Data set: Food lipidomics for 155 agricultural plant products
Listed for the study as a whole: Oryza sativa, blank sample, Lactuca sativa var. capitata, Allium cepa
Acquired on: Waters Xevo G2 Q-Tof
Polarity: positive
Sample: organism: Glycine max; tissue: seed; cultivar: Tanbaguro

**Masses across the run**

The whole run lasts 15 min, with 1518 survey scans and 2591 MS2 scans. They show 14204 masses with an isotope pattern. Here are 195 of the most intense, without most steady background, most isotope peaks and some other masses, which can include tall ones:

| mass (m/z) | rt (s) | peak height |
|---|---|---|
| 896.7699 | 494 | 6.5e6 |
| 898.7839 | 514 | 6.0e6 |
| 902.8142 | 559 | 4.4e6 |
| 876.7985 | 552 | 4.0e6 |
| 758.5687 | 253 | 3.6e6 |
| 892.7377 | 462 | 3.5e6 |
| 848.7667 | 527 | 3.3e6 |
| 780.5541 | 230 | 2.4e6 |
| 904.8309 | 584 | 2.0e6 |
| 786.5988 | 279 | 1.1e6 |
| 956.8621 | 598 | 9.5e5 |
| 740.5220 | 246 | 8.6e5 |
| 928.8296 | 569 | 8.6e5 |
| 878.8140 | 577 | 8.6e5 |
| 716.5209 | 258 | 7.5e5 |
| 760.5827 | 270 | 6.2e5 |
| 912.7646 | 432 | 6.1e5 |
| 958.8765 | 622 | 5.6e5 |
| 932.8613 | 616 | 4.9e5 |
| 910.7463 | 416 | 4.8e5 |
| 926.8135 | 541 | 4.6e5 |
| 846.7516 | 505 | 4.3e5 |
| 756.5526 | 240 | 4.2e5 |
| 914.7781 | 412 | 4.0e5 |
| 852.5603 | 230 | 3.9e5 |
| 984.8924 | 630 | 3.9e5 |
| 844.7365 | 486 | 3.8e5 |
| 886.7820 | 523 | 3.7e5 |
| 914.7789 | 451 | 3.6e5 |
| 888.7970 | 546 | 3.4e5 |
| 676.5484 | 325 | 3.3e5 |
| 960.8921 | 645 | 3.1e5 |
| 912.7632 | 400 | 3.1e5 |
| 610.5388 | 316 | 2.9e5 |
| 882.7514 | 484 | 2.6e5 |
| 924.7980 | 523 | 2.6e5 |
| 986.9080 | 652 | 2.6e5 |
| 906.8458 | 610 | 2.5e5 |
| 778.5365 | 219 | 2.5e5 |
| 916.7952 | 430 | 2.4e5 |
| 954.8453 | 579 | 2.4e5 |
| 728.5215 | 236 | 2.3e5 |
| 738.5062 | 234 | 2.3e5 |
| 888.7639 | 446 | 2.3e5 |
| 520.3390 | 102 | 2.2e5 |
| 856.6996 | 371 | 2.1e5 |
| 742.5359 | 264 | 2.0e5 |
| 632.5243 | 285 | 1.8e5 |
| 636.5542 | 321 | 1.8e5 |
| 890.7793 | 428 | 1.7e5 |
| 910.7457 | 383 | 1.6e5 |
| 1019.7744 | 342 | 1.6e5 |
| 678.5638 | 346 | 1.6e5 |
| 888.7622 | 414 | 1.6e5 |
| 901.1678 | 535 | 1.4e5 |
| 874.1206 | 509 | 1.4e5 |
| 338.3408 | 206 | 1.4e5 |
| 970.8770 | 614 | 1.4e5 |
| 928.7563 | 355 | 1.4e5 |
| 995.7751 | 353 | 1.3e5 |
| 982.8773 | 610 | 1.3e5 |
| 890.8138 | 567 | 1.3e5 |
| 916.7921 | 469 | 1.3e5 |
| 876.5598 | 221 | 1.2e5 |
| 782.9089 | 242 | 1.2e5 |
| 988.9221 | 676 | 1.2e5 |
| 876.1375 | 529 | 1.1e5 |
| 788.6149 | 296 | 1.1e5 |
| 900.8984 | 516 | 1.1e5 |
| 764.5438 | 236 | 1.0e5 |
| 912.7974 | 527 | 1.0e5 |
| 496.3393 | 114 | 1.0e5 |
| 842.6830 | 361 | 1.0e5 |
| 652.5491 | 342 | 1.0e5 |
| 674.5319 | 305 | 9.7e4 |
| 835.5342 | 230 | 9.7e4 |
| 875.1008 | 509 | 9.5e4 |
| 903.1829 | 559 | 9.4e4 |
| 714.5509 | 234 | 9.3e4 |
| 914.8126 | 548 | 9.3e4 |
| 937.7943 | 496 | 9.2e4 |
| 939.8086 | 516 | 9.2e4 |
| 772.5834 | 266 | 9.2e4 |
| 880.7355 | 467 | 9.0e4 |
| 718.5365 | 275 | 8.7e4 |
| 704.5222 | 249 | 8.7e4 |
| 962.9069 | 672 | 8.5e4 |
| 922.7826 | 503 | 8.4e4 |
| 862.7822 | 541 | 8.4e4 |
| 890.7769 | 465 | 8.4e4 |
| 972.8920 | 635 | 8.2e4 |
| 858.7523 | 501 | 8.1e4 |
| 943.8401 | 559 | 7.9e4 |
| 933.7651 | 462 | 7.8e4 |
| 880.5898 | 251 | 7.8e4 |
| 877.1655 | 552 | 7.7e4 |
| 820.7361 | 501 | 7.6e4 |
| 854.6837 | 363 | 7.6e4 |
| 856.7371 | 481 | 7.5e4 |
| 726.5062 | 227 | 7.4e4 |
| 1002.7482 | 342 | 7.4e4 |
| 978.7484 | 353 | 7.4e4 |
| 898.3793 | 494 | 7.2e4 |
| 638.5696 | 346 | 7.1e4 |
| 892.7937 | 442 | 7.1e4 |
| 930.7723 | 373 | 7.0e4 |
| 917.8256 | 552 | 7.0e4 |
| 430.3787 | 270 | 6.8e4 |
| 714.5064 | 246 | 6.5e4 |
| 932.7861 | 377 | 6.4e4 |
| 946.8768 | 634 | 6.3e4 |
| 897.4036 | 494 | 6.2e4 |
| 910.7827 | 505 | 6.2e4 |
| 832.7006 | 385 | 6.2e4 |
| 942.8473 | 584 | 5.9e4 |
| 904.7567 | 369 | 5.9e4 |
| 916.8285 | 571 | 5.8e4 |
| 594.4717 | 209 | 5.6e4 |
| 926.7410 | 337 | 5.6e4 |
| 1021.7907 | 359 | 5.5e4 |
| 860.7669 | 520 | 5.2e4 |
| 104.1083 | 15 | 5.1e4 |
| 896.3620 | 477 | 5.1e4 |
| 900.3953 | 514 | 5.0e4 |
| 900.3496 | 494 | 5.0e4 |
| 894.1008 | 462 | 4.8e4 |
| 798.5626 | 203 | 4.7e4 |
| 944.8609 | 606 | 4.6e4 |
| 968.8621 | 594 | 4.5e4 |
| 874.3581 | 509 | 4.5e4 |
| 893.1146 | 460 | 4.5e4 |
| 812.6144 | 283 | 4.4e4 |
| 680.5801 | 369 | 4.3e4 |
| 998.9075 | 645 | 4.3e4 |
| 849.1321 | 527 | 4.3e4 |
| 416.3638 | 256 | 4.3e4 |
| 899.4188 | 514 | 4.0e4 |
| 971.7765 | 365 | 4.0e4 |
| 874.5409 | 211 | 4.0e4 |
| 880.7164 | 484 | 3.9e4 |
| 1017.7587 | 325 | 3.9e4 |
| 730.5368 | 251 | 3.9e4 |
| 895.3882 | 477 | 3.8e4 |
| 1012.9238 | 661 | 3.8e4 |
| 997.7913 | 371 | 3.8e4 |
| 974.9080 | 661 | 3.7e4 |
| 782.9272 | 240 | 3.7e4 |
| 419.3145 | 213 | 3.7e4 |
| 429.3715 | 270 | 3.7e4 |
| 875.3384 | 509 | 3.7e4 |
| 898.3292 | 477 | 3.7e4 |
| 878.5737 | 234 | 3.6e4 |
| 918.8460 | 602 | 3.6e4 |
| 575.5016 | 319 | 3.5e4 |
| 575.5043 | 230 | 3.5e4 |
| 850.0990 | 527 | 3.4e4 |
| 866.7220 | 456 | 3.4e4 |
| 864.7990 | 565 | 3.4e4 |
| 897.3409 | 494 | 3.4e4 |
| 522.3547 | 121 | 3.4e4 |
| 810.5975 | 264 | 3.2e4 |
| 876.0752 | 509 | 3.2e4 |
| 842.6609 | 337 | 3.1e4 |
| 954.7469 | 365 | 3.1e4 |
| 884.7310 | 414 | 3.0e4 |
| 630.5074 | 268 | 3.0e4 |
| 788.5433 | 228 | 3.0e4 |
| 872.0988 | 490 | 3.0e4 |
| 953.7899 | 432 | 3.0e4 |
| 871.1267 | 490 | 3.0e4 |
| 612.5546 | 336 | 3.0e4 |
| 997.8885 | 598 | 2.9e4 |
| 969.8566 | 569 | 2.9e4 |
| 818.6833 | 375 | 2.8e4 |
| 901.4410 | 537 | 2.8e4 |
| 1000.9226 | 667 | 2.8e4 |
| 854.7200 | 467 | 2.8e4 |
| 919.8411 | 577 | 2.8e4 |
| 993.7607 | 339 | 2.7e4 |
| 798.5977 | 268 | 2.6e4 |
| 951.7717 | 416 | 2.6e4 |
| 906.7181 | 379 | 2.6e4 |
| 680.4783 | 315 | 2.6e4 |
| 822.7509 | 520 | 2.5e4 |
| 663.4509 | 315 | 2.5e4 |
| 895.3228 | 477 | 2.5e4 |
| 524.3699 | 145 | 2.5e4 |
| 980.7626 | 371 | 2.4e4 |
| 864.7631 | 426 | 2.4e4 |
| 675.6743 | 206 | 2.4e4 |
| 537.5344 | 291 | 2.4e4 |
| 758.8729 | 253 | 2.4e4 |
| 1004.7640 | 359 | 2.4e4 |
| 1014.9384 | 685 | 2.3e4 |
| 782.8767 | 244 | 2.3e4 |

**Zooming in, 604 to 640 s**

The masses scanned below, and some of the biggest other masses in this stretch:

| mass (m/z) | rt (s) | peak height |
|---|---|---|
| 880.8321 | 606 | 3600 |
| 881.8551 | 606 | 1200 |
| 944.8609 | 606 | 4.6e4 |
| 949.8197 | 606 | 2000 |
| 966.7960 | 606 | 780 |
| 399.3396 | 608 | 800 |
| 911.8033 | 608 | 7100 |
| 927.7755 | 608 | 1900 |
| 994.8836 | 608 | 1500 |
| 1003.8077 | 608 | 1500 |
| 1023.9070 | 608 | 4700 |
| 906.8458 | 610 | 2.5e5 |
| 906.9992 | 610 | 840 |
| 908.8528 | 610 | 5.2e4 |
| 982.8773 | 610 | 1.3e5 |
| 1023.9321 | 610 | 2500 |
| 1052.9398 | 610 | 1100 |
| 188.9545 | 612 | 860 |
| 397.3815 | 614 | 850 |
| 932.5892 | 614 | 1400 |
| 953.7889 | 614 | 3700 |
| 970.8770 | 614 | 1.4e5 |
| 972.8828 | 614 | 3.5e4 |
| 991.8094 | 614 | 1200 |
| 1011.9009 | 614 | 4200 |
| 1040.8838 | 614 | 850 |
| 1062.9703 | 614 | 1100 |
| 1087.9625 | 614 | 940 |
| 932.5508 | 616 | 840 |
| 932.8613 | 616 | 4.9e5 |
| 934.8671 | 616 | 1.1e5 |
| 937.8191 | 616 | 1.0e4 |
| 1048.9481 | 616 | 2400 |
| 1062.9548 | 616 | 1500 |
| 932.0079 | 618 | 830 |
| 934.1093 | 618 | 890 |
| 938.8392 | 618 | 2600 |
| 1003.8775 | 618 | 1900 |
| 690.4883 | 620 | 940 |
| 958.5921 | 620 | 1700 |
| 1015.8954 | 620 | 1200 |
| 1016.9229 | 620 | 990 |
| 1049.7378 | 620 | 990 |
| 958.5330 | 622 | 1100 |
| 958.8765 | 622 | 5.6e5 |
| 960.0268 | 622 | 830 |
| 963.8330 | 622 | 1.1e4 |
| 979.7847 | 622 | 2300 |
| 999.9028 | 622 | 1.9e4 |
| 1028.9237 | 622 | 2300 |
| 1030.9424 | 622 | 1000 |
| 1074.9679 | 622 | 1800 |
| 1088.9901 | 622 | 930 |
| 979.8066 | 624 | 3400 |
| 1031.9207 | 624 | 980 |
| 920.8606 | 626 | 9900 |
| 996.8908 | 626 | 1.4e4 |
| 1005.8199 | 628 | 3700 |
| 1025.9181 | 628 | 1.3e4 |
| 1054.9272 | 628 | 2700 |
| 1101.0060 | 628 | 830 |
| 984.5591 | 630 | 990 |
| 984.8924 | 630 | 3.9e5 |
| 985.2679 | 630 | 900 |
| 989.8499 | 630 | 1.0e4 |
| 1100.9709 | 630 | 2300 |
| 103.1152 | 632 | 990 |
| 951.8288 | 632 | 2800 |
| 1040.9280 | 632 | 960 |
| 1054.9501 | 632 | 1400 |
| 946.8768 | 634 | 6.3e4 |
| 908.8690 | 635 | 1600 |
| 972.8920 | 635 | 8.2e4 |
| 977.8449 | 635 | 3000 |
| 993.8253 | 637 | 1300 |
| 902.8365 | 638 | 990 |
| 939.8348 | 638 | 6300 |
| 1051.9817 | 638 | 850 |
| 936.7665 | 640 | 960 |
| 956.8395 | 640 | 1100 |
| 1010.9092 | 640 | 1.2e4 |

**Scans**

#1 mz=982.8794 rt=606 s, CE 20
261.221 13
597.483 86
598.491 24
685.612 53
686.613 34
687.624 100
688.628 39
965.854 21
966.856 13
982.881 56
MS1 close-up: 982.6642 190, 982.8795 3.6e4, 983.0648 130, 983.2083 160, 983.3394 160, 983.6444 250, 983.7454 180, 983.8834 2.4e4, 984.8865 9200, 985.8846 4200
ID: Composition C63H116NO6+; not identified further.

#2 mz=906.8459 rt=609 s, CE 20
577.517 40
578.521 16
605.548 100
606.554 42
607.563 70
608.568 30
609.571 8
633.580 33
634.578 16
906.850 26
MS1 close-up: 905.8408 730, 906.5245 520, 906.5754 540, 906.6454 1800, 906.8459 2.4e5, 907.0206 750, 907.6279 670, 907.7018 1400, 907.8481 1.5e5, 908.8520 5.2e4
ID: Lipid: TG 54:1 (C57H108O6, [M+NH4]+).

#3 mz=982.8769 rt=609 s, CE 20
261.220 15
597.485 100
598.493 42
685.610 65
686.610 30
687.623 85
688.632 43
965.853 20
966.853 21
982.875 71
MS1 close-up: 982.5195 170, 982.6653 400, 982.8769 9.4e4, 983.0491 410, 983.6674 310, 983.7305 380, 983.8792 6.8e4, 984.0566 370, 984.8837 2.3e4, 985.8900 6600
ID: Assigned product ions: 685.610 C45H81O4+, 597.485 C39H65O4+. Composition C63H116NO6+; not identified further. Likely class: Glycerolipids.

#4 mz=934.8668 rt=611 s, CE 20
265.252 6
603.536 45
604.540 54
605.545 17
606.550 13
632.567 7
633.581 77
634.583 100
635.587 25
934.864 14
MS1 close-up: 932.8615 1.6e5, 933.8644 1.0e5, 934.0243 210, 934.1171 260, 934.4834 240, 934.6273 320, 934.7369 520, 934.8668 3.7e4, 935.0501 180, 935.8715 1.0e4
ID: Composition C59H114NO6+; not identified further. Likely class: Glycerolipids. The selected precursor is its M+2 isotope peak.

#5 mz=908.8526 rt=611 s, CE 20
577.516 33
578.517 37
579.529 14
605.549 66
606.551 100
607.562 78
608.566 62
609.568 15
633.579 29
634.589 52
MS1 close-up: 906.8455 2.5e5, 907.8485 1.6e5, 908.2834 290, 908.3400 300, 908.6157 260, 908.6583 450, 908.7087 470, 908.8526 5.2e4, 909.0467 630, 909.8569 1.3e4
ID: Ion formula probably C57H112NO6+. The selected precursor is its M+2 isotope peak.

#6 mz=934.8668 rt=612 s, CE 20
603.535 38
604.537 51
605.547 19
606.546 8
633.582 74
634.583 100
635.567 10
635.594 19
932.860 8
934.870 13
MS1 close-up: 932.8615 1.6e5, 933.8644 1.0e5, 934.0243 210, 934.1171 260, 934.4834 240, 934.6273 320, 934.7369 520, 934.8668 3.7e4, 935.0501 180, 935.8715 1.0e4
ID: Composition C59H114NO6+; not identified further. Likely class: Glycerolipids. The selected precursor is its M+2 isotope peak.

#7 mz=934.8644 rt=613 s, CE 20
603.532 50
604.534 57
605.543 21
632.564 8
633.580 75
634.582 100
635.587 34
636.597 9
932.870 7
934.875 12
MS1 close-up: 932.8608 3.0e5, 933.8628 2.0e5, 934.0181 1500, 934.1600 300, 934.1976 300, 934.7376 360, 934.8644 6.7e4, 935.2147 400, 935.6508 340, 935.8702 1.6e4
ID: Composition C59H114NO6+; not identified further. Likely class: Glycerolipids. The selected precursor is its M+2 isotope peak.

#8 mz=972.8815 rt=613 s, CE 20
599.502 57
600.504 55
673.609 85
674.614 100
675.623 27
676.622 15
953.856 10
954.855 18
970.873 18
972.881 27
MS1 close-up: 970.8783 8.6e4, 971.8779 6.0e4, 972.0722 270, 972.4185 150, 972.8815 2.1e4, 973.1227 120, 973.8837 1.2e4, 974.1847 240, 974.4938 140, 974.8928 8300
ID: Ion formula probably C62H116NO6+. The selected precursor is its M+2 isotope peak.

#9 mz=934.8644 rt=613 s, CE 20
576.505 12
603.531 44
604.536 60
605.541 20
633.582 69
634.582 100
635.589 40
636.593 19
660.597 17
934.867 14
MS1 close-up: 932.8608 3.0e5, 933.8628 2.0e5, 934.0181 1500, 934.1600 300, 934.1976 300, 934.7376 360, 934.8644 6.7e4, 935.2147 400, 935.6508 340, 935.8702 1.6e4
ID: Composition C59H114NO6+; not identified further. The selected precursor is its M+2 isotope peak.

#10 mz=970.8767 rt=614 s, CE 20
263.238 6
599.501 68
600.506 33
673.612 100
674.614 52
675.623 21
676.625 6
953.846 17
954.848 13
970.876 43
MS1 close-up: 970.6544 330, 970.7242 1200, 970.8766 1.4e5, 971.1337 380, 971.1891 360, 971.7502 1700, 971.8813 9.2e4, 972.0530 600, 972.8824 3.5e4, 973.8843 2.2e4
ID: Assigned product ions: 954.848 C61H112NO6+, 673.612 C44H81O4+, 599.501 C39H67O4+. Lipid: TG 59:4 (C62H112O6, [M+NH4]+). Only the total of carbons and double bonds is known.

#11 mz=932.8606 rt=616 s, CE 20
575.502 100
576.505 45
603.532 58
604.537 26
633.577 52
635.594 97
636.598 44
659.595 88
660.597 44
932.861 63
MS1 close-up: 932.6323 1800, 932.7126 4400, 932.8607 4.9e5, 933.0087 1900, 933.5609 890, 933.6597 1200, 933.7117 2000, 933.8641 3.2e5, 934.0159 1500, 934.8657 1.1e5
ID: Fragments: 635.594 C41H79O4+, 575.502 C37H67O4+. Composition C59H114NO6+; not identified further. Likely class: Glycerolipids.

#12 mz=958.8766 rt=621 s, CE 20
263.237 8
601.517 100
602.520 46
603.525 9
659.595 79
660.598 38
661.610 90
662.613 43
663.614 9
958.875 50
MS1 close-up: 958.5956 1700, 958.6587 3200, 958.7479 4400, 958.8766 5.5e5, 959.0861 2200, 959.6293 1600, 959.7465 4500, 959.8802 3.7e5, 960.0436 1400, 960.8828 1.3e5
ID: Fragment formulas: 661.610 C43H81O4+, 659.595 C43H79O4+, 601.517 C39H69O4+, 263.237 C18H31O+. [M+NH4]+ of TG 58:3, C61H112O6 (rule-based lipid annotation).

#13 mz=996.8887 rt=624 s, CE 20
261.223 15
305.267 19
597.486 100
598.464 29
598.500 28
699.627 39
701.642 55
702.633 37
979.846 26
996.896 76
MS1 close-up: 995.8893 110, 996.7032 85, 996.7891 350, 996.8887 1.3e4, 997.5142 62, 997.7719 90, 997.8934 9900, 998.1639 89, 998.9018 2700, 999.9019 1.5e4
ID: Level 3: TG 61:5 | C64H114O6 | [M+NH4]+.

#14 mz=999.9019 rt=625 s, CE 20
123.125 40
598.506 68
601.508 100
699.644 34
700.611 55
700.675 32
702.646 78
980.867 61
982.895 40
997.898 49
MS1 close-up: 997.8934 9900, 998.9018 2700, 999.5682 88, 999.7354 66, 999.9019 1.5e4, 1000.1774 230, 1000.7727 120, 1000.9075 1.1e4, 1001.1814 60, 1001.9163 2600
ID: Composition C63H119N2O6+; not identified further. Another ion of the same compound would help confirm this.

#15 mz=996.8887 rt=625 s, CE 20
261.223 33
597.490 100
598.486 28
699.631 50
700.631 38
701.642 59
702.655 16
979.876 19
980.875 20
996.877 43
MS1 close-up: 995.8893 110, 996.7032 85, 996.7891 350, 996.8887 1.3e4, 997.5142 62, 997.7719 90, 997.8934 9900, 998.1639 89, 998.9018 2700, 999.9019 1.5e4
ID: Assigned product ions: 701.642 C46H85O4+, 699.631 C46H83O4+, 598.486 C38H64NO4+, 597.490 C39H65O4+. Composition C64H118NO6+; not identified further. Likely class: Glycerolipids.

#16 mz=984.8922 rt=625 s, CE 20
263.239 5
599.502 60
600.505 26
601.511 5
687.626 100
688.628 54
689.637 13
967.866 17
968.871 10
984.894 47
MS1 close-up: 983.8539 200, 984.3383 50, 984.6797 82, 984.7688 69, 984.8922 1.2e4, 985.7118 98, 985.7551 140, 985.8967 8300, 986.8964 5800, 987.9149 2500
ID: Assigned product ions: 687.626 C45H83O4+, 599.502 C39H67O4+. Composition C63H118NO6+; not identified further. Likely class: Glycerolipids.

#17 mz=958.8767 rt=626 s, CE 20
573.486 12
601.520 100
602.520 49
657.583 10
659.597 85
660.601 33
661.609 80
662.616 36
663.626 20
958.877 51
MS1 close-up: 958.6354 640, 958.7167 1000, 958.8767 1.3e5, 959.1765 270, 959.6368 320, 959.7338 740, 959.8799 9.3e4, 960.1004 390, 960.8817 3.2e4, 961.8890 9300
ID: Lipid: TG 58:3 (C61H112O6, [M+NH4]+). Sum composition; the individual chains are not resolved.

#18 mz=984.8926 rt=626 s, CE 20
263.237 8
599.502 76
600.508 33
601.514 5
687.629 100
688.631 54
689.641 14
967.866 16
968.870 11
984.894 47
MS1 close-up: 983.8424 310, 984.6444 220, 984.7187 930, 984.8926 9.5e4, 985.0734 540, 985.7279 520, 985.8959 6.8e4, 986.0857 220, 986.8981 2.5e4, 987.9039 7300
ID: Lipid: TG 60:4 (C63H114O6, [M+NH4]+).

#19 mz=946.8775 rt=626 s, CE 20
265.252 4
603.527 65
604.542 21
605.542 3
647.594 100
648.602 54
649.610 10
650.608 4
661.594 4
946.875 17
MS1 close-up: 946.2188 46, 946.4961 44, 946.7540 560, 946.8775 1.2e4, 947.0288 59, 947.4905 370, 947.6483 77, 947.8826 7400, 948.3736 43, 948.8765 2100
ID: Likely formula C60H112O6 ([M+NH4]+, ion C60H116NO6+). Likely class: Glycerolipids.

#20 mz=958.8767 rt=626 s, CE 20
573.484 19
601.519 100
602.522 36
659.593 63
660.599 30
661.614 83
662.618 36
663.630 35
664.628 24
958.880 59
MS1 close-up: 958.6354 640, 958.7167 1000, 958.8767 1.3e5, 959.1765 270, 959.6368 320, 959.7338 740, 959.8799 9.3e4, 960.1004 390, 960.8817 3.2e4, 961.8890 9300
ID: Composition C61H116NO6+; not identified further. Likely class: Glycerolipids.

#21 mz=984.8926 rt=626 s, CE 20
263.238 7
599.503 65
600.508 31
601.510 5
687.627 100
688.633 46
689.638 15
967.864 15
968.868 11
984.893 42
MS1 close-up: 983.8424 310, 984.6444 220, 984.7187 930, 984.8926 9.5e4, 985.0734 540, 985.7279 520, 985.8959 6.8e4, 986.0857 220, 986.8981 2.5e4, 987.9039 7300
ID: Level 3: TG 60:4 | C63H114O6 | [M+NH4]+.

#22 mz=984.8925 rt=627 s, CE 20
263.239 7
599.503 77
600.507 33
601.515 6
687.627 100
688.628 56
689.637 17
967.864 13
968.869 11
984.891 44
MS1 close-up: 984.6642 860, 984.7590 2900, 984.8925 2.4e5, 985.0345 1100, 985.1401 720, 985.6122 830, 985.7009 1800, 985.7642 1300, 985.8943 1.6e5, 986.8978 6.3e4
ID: Peaks explained: 688.628 C44H82NO4+, 687.627 C45H83O4+, 599.503 C39H67O4+. Composition C63H118NO6+; not identified further. Likely class: Glycerolipids.

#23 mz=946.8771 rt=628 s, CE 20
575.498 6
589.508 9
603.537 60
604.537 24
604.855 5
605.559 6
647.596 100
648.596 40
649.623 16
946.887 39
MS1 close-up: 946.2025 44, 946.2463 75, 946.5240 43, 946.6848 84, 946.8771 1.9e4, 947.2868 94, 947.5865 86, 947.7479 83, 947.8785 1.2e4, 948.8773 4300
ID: Fragments: 647.596 C42H79O4+, 603.537 C39H71O4+. Composition C60H116NO6+; not identified further. Likely class: Glycerolipids.

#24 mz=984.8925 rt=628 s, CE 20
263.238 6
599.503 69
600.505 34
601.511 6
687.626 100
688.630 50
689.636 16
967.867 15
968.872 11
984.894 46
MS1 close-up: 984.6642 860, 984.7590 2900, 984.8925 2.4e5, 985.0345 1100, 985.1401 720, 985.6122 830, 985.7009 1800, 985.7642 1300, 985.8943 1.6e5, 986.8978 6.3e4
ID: Assigned product ions: 967.867 C63H115O6+, 687.626 C45H83O4+, 599.503 C39H67O4+, 263.238 C18H31O+. [M+NH4]+ of TG 60:4, C63H114O6 (rule-based lipid annotation).

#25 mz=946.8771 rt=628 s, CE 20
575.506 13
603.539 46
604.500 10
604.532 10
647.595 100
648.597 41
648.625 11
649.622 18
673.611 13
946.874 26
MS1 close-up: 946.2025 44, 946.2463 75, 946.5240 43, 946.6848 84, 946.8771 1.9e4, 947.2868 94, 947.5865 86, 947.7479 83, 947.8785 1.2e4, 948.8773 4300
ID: Composition C60H116NO6+; not identified further.

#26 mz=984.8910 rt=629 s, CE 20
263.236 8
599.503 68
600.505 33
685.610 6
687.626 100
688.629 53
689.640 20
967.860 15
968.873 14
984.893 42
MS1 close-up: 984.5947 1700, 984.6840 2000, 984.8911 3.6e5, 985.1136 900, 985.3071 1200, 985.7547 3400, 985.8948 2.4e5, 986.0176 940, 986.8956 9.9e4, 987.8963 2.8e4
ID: Level 3: TG 60:4 | C63H114O6 | [M+NH4]+.

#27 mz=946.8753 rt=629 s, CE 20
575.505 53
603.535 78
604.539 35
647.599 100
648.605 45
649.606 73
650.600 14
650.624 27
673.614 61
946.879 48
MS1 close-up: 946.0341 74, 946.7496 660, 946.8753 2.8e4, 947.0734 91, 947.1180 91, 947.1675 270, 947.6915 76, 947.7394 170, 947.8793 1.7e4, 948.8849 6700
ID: triacylglycerol; TG 57:2; C60H112O6; [M+NH4]+.

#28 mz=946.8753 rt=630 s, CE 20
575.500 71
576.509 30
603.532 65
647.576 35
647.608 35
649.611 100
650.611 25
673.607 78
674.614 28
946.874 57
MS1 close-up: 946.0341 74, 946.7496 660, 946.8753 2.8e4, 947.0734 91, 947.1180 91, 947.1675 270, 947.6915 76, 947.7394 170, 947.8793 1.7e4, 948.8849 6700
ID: Composition C60H116NO6+; not identified further. Likely class: Glycerolipids.

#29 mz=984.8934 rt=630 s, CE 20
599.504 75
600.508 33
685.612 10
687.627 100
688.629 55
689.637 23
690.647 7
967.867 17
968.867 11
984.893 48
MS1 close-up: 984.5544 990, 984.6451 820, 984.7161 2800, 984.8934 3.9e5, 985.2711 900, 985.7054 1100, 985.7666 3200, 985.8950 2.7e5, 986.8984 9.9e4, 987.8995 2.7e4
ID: Lipid: TG 60:4 (C63H114O6, [M+NH4]+).

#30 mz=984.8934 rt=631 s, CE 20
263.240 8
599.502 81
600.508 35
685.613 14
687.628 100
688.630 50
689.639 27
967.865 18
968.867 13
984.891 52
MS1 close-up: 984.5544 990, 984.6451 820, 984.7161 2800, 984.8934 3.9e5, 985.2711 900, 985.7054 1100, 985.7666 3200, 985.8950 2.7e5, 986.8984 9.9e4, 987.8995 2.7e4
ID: [M+NH4]+ of TG 60:4, C63H114O6 (rule-based lipid annotation).

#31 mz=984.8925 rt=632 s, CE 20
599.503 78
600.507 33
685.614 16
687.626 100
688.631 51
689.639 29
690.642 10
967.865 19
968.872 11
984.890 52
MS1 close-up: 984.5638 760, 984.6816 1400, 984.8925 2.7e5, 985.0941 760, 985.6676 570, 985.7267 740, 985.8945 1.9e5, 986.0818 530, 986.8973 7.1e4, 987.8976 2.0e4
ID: Assigned product ions: 967.865 C63H115O6+, 687.626 C45H83O4+, 685.614 C45H81O4+, 599.503 C39H67O4+. triacylglycerol; TG 60:4; C63H114O6; [M+NH4]+.

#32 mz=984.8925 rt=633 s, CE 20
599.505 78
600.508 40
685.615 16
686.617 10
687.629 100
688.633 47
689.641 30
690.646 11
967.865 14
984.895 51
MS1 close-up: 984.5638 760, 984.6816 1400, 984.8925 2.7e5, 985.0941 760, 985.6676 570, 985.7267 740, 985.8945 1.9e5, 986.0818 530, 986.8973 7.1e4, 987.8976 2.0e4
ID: Assigned ions: 689.641 C45H85O4+, 687.629 C45H83O4+, 685.615 C45H81O4+, 599.505 C39H67O4+. triacylglycerol; TG 60:4; C63H114O6; [M+NH4]+.

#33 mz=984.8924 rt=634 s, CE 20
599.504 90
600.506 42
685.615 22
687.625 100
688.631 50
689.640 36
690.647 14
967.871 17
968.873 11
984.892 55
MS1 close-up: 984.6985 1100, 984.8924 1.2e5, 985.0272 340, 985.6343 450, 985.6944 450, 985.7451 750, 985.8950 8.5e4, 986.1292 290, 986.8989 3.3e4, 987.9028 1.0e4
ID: Level 3: TG 60:4 | C63H114O6 | [M+NH4]+.

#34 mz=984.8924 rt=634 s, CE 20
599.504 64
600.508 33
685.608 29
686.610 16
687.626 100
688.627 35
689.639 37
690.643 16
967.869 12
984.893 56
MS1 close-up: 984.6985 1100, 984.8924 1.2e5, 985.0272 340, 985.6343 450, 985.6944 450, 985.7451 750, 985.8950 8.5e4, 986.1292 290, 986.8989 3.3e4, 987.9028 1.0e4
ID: Composition C63H118NO6+; not identified further. Likely class: Glycerolipids.

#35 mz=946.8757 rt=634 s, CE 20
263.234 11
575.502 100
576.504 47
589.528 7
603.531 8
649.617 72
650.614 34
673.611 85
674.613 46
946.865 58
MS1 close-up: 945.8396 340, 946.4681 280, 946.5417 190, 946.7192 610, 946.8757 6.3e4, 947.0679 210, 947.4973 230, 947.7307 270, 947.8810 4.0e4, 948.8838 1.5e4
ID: triacylglycerol; TG 57:2; C60H112O6; [M+NH4]+.

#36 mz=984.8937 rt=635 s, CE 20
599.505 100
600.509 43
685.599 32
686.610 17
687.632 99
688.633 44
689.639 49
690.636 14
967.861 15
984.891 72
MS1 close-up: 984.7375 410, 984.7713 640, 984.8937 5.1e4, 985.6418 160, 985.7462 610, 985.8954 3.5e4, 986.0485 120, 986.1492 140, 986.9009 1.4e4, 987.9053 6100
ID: Composition C63H118NO6+; not identified further. Likely class: Glycerolipids.

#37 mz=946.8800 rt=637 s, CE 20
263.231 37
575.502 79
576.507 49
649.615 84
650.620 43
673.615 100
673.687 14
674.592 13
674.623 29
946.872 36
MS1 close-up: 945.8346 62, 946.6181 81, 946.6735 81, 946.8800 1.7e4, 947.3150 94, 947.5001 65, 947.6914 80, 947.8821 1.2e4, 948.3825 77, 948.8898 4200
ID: [M+NH4]+ of TG 57:2, C60H112O6 (rule-based lipid annotation).

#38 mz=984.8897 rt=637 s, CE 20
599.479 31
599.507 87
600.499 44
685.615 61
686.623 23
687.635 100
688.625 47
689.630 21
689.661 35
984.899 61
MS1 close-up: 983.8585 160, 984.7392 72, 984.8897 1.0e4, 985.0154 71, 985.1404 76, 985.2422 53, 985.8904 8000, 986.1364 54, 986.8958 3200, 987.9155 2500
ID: Fragment formulas: 688.625 C44H82NO4+, 685.615 C45H81O4+, 600.499 C38H66NO4+, 599.507 C39H67O4+. Composition C63H118NO6+; not identified further. Likely class: Glycerolipids.

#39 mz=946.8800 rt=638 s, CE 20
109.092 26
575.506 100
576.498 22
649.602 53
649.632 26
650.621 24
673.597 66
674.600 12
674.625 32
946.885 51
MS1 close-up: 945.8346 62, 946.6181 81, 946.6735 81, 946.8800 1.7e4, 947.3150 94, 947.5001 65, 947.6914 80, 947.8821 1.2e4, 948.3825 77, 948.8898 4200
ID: Composition C60H116NO6+; not identified further. Likely class: Glycerolipids.

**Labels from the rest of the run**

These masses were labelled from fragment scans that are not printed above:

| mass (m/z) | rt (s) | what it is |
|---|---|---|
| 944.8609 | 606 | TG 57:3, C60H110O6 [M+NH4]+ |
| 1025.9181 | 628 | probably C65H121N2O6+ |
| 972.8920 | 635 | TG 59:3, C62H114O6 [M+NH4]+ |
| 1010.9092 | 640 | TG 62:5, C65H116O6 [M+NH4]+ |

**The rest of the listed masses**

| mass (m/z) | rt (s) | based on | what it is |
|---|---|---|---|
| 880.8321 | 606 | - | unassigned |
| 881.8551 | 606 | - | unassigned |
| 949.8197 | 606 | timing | probably [M+Na]+ of the molecule that gives 944.8609 (TG 57:3) |
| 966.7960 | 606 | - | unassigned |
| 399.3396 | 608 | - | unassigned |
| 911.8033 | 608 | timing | probably [M+Na]+ of the molecule that gives 906.8458 (TG 54:1) |
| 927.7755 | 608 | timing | probably [M+K]+ of the molecule that gives 906.8458 (TG 54:1) |
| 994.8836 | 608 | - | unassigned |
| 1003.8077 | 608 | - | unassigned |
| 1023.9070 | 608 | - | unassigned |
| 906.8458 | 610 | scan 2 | TG 54:1, C57H108O6 [M+NH4]+ |
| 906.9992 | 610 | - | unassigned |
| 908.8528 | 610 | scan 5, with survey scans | probably an isotope peak of 906.8458 |
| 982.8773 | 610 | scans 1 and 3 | probably C63H116NO6+ |
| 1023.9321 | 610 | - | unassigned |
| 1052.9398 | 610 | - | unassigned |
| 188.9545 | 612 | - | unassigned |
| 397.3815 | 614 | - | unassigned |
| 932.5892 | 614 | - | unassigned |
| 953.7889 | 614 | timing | probably [M+K]+ of the molecule that gives 932.8613 (C59H110O6) |
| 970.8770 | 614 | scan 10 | TG 59:4, C62H112O6 [M+NH4]+ |
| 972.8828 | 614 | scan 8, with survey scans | probably an isotope peak of 970.8770 |
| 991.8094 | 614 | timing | probably [M+K]+ of the molecule that gives 970.8770 (TG 59:4) |
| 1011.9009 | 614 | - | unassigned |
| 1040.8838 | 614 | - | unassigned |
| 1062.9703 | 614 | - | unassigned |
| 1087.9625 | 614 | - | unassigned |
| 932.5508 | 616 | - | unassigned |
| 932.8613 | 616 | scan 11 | C59H114NO6+, which with 937.8191 and 953.7889 fits [M+NH4]+ of C59H110O6 |
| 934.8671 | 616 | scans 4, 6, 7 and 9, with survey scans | probably an isotope peak of 932.8613 |
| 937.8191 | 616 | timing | probably [M+Na]+ of the molecule that gives 932.8613 (C59H110O6) |
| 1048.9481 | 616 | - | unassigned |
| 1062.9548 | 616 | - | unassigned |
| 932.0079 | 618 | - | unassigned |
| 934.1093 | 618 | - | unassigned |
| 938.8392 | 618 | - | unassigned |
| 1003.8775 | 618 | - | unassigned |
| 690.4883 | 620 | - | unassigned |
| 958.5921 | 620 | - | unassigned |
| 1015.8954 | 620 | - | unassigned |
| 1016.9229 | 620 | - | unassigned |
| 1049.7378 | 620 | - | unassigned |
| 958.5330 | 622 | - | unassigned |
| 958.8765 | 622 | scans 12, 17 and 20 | TG 58:3, C61H112O6 [M+NH4]+ |
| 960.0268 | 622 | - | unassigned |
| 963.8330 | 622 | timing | probably [M+Na]+ of the molecule that gives 958.8765 (TG 58:3) |
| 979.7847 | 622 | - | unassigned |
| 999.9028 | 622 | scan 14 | probably C63H119N2O6+ |
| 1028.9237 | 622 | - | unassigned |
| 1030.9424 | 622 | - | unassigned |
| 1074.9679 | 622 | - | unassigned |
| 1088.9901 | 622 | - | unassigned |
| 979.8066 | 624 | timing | probably [M+K]+ of the molecule that gives 958.8765 (TG 58:3) |
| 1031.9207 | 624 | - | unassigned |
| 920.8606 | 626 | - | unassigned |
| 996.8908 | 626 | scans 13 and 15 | TG 61:5, C64H114O6 [M+NH4]+ |
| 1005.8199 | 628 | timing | probably [M+K]+ of the molecule that gives 984.8924 (TG 60:4) |
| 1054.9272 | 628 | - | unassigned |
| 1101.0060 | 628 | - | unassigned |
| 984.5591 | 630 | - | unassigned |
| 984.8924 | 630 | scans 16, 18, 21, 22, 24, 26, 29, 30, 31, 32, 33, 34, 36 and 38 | TG 60:4, C63H114O6 [M+NH4]+ |
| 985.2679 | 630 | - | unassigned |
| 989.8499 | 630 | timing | probably [M+Na]+ of the molecule that gives 984.8924 (TG 60:4) |
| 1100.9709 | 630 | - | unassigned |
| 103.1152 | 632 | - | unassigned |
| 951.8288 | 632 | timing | probably [M+Na]+ of the molecule that gives 946.8768 (TG 57:2) |
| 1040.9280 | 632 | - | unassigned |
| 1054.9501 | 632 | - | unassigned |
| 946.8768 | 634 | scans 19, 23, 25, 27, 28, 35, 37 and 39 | TG 57:2, C60H112O6 [M+NH4]+ |
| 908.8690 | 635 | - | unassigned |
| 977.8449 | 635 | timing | probably [M+Na]+ of the molecule that gives 972.8920 (TG 59:3) |
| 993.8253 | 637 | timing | probably [M+K]+ of the molecule that gives 972.8920 (TG 59:3) |
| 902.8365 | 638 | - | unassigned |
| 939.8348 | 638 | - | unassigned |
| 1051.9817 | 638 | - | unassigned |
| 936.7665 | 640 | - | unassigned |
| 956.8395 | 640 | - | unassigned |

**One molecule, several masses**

- At 606 s, 2 masses probably come from one molecule, TG 57:3 (C60H110O6): 944.8609 [M+NH4]+ and 949.8197 [M+Na]+.
- At 610 s, 3 masses probably come from one molecule, TG 54:1 (C57H108O6): 906.8458 [M+NH4]+, 911.8033 [M+Na]+ and 927.7755 [M+K]+.
- At 614 s, 2 masses probably come from one molecule, TG 59:4 (C62H112O6): 970.8770 [M+NH4]+ and 991.8094 [M+K]+.
- At 616 s, 3 masses probably come from one molecule, C59H110O6: 932.8613 [M+NH4]+, 937.8191 [M+Na]+ and 953.7889 [M+K]+.
- At 622 s, 3 masses probably come from one molecule, TG 58:3 (C61H112O6): 958.8765 [M+NH4]+, 963.8330 [M+Na]+ and 979.8066 [M+K]+.
- At 630 s, 3 masses probably come from one molecule, TG 60:4 (C63H114O6): 984.8924 [M+NH4]+, 989.8499 [M+Na]+ and 1005.8199 [M+K]+.
- At 634 s, 2 masses probably come from one molecule, TG 57:2 (C60H112O6): 946.8768 [M+NH4]+ and 951.8288 [M+Na]+.
- At 635 s, 3 masses probably come from one molecule, TG 59:3 (C62H114O6): 972.8920 [M+NH4]+, 977.8449 [M+Na]+ and 993.8253 [M+K]+.